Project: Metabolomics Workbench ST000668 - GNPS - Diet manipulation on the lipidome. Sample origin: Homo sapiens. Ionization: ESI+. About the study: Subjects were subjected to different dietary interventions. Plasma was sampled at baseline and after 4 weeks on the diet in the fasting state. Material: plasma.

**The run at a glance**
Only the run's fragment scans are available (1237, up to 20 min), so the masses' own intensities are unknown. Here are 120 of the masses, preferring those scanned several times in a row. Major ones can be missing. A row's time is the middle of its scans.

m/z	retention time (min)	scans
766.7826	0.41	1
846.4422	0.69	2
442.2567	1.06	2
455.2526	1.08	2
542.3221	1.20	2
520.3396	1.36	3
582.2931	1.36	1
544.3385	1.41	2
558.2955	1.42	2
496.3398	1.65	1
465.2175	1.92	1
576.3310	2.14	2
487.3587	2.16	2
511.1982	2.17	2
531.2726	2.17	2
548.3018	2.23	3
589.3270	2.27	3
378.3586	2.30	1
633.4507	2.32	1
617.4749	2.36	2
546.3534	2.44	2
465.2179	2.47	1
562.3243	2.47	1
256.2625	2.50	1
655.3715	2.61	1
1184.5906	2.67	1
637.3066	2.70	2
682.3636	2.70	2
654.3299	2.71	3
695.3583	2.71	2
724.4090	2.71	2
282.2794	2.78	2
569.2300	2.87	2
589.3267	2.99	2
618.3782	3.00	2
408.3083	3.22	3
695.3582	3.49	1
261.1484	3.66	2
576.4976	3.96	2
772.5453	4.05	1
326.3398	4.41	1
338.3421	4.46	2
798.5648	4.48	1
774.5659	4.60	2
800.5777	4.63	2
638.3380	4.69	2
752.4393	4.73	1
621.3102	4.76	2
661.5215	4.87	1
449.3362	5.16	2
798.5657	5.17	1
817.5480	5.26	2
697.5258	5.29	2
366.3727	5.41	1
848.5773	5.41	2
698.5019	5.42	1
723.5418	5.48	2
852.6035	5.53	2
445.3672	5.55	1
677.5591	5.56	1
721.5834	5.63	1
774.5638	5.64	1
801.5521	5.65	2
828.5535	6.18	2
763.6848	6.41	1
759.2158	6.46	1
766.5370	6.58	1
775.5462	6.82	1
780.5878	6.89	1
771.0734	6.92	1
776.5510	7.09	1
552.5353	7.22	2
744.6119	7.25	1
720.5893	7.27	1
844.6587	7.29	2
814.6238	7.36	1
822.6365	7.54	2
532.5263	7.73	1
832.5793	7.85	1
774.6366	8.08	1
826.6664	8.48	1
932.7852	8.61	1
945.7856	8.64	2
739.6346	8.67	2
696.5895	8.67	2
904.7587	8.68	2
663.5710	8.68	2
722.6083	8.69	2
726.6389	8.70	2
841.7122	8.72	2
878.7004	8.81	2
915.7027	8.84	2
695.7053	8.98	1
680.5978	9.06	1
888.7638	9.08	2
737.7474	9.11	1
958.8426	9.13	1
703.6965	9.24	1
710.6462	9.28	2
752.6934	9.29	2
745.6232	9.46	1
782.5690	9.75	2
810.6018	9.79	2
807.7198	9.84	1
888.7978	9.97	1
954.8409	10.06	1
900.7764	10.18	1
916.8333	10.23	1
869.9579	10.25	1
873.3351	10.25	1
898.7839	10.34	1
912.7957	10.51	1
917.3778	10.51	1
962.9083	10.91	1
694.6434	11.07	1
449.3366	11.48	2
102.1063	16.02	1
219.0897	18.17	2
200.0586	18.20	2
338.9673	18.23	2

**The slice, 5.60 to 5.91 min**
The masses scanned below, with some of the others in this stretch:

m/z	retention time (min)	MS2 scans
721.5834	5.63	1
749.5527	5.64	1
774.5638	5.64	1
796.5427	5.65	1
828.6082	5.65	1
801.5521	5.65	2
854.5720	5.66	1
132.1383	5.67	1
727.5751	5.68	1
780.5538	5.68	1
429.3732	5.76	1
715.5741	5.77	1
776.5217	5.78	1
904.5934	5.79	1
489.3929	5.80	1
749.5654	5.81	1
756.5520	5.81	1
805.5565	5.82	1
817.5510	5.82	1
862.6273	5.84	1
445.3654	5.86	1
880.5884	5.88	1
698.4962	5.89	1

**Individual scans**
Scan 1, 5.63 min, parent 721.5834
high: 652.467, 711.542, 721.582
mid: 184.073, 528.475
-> Tentative composition C39H82N2O7P+. This scan alone may not settle the call. Much of the strong signal is not assigned to this ion.

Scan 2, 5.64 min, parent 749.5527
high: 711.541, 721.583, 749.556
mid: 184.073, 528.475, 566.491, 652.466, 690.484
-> Tentative composition C41H79N2NaO6P+. This scan alone may not settle the call.
Peak formulas, by exact mass:
- 749.556 = C41H79N2NaO6P+ precursor
- 690.484 = C38H70NNaO6P+ (C3H9N lost)
- 652.466 = C35H68NNaO6P+ (C6H11N lost)

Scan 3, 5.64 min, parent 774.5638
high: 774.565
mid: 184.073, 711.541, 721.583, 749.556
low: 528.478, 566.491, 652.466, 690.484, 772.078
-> Tentative composition C42H81NO9P+. Likely class: Glycerophospholipids.
Peak formulas, by exact mass:
- 774.565 = C42H81NO9P+ precursor
- 690.484 = C40H69NO6P+
- 566.491 = C31H69NO5P+
- 528.478 = C35H62NO2+
- 184.073 = C5H15NO4P+

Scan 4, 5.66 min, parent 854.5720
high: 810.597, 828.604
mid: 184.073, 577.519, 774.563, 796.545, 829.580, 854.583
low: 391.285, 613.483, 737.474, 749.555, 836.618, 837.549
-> Tentative composition C43H85NO13P+. This scan alone may not settle the call.

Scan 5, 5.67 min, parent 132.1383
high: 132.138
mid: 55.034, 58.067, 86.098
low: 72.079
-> Tentative composition C7H18NO+. This scan alone may not settle the call.

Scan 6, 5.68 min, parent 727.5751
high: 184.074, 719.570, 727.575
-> Level 3: SM 36:3;O2 | C41H79N2O6P | [M+H]+.
Peak formulas, by exact mass:
- 727.575 = C41H80N2O6P+ precursor
- 184.074 = C5H15NO4P+

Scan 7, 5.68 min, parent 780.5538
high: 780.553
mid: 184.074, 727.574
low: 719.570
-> C44H79NO8P+; most likely C44H78NO8P as [M+H]+. No structure assigned.
Peak formulas, by exact mass:
- 780.553 = C44H79NO8P+ precursor
- 184.074 = C5H15NO4P+

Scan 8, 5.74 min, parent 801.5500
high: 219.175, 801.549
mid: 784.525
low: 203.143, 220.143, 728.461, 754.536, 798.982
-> [M+NH4]+ of C48H69N3O6; best candidate, uncertain: Irganox 3114, CC(C)(C)c1cc(Cn2c(=O)n(Cc3cc(C(C)(C)C)c(O)c(C(C)(C)C)c3)c(=O)n(Cc3cc(C(C)(C)C)c(O)c(C(C)(C)C)c3)c2=O)cc(C(C)(C)C)c1O. Likely class: Benzene and substituted derivatives.
Possible structures for C48H69N3O6 [M+NH4]+ (probability):
- Irganox 3114, CC(C)(C)c1cc(Cn2c(=O)n(Cc3cc(C(C)(C)C)c(O)c(C(C)(C)C)c3)c(=O)n(Cc3cc(C(C)(C)C)c(O)c(C(C)(C)C)c3)c2=O)cc(C(C)(C)C)c1O 0.66
- not listed 0.34
Peak formulas, by exact mass:
- 801.549 = C48H73N4O6+ precursor
- 784.525 = C48H70N3O6+ (NH3 lost)
- 728.461 = C44H62N3O6+ (C4H11N lost)
- 219.175 = C15H23O+

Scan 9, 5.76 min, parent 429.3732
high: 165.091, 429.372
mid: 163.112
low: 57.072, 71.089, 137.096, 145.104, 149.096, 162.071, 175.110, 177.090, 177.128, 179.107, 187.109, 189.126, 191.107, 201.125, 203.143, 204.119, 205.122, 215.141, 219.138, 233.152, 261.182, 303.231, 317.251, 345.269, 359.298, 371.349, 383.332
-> The ion is C29H49O2+. Likely class: Prenol lipids.
Possible structures (probability):
- Cc1c(C)c2c(c(C)c1O)C=CC(C)(CCCC(C)CCCC(C)CCCC(C)C)O2 as [M+H]+ 0.12
- Tocopherylquinone, CC1=C(C)C(=O)C(CCC(C)(O)CCCC(C)CCCC(C)CCCC(C)C)=C(C)C1=O as [M+H-H2O]+ 0.09
- Cc1c(C)c2c(c(C)c1O)CCC(C)(CCCC(C)CCCC(C)CCCC(C)(C)O)O2 as [M+H-H2O]+ 0.04
- 13-hydroxy-alpha-tocopherol, Cc1c(C)c2c(c(C)c1O)CCC(C)(CCCC(C)CCCC(C)CCCC(C)CO)O2 as [M+H-H2O]+ 0.03
- not listed 0.72
Peak formulas, by exact mass:
- 429.372 = C29H49O2+ precursor
- 219.138 = C14H19O2+
- 205.122 = C13H17O2+
- 191.107 = C12H15O2+
- 165.091 = C10H13O2+
- 163.112 = C11H15O+
- 149.096 = C10H13O+
- 137.096 = C9H13O+

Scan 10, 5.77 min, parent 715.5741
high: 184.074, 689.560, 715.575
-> Likely the lipid SM 35:2;O2 (C40H79N2O6P, [M+H]+).
Peak formulas, by exact mass:
- 715.575 = C40H80N2O6P+ precursor
- 689.560 = C38H78N2O6P+ (C2H2 lost)
- 184.074 = C5H15NO4P+

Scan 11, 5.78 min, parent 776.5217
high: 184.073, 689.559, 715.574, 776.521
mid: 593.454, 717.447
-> Tentative composition C44H75NO8P+.

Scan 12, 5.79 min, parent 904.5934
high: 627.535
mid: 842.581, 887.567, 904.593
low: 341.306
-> C47H87NO13P+; most likely C47H83O13P as [M+NH4]+. No structure assigned. Likely class: Glycerophospholipids.
Peak formulas, by exact mass:
- 904.593 = C47H87NO13P+ precursor
- 887.567 = C47H84O13P+ (NH3 lost)
- 627.535 = C41H71O4+
- 341.306 = C21H41O3+

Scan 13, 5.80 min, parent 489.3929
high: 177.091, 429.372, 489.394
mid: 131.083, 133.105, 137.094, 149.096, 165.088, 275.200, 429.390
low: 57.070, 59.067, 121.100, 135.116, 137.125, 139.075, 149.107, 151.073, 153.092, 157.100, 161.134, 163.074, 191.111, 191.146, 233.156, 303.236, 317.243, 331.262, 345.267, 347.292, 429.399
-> Tentative composition C31H53O4+.
Peak formulas, by exact mass:
- 489.394 = C31H53O4+ precursor
- 429.372 = C29H49O2+ (C2H4O2 lost)
- 331.262 = C22H35O2+
- 275.200 = C18H27O2+
- 177.091 = C11H13O2+
- 163.074 = C10H11O2+
- 153.092 = C9H13O2+
- 149.096 = C10H13O+
- 139.075 = C8H11O2+
- 135.116 = C10H15+
- 57.070 = C4H9+

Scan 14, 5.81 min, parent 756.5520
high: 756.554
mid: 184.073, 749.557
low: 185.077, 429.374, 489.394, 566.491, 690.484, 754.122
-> [M+H]+ of PC 34:3, C42H78NO8P (rule-based lipid annotation). Only the total of carbons and double bonds is known.
Peak formulas, by exact mass:
- 756.554 = C42H79NO8P+ precursor
- 690.484 = C40H69NO6P+
- 566.491 = C31H69NO5P+
- 489.394 = C31H53O4+
- 429.374 = C29H49O2+
- 184.073 = C5H15NO4P+

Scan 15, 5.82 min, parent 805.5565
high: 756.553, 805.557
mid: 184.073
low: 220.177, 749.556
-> Tentative composition C46H79NO8P+. The selected precursor is its M+1 isotope peak.

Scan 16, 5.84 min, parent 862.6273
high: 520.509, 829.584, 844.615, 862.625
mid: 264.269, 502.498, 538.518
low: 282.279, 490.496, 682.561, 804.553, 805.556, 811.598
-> A weak lead: Hex2Cer 34:1;O2, C46H87NO13, [M+H]+.
Peak formulas, by exact mass:
- 862.625 = C46H88NO13+ precursor
- 844.615 = C46H86NO12+ (H2O lost)
- 682.561 = C40H76NO7+
- 538.518 = C34H68NO3+
- 520.509 = C34H66NO2+
- 502.498 = C34H64NO+
- 264.269 = C18H34N+

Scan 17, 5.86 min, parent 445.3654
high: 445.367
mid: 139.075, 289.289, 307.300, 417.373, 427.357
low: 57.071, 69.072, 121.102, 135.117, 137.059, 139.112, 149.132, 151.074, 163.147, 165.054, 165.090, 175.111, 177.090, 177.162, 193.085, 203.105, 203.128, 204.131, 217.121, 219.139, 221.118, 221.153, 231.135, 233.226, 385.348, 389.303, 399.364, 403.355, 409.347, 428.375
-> The ion is C29H49O3+.
Peak formulas, by exact mass:
- 445.367 = C29H49O3+ precursor
- 427.357 = C29H47O2+ (H2O lost)
- 417.373 = C28H49O2+ (CO lost)
- 409.347 = C29H45O+ (2 H2O lost)
- 403.355 = C27H47O2+ (C2H2O lost)
- 399.364 = C28H47O+ (CH2O2 lost)
- 389.303 = C25H41O3+ (C4H8 lost)
- 385.348 = C27H45O+ (C2H4O2 lost)
- 307.300 = C21H39O+
- 289.289 = C21H37+
- 233.226 = C17H29+
- 221.153 = C14H21O2+
- 221.118 = C13H17O3+
- 219.139 = C14H19O2+
- 203.105 = C13H15O2+
- 193.085 = C11H13O3+
- 175.111 = C12H15O+
- 165.090 = C10H13O2+
- 165.054 = C9H9O3+
- 163.147 = C12H19+
- 149.132 = C11H17+
- 139.112 = C9H15O+
- 139.075 = C8H11O2+
- 137.059 = C8H9O2+
- 135.117 = C10H15+
- 121.102 = C9H13+

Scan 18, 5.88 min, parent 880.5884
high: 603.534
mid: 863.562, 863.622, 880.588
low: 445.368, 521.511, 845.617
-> Lipid: PI 36:2 (C45H83O13P, [M+NH4]+). Only the total of carbons and double bonds is known.
Peak formulas, by exact mass:
- 880.588 = C45H87NO13P+ precursor
- 863.562 = C45H84O13P+ (NH3 lost)
- 603.534 = C39H71O4+
- 445.368 = C29H49O3+

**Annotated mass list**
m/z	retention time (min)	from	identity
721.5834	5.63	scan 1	tentatively C39H82N2O7P+ (the spectrum may be mixed)
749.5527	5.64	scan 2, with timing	probably [M+Na]+ of the molecule that gives 727.5751 (SM 36:3;O2)
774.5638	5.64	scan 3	tentatively C42H81NO9P+
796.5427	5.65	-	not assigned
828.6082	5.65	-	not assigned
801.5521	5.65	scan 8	tentatively Irganox 3114, C48H69N3O6 [M+NH4]+, usually a lab contaminant
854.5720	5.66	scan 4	tentatively C43H85NO13P+
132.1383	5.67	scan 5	tentatively C7H18NO+
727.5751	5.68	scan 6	SM 36:3;O2, C41H79N2O6P [M+H]+
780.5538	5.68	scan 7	probably C44H78NO8P [M+H]+
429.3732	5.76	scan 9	C29H49O2+
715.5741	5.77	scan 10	likely SM 35:2;O2, C40H79N2O6P [M+H]+
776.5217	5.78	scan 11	tentatively C44H75NO8P+
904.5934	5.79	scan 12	probably C47H83O13P [M+NH4]+
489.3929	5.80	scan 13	tentatively C31H53O4+
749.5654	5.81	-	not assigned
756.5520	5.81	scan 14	PC 34:3, C42H78NO8P [M+H]+
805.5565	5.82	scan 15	perhaps an isotope peak of C46H79NO8P+
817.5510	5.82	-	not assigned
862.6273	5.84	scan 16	tentatively Hex2Cer 34:1;O2, C46H87NO13 [M+H]+
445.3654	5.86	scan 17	C29H49O3+
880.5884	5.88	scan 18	PI 36:2, C45H83O13P [M+NH4]+
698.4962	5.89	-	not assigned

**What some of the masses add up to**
- At 5.68 min, 2 masses probably come from one molecule, SM 36:3;O2 (C41H79N2O6P): 727.5751 [M+H]+ and 749.5527 [M+Na]+.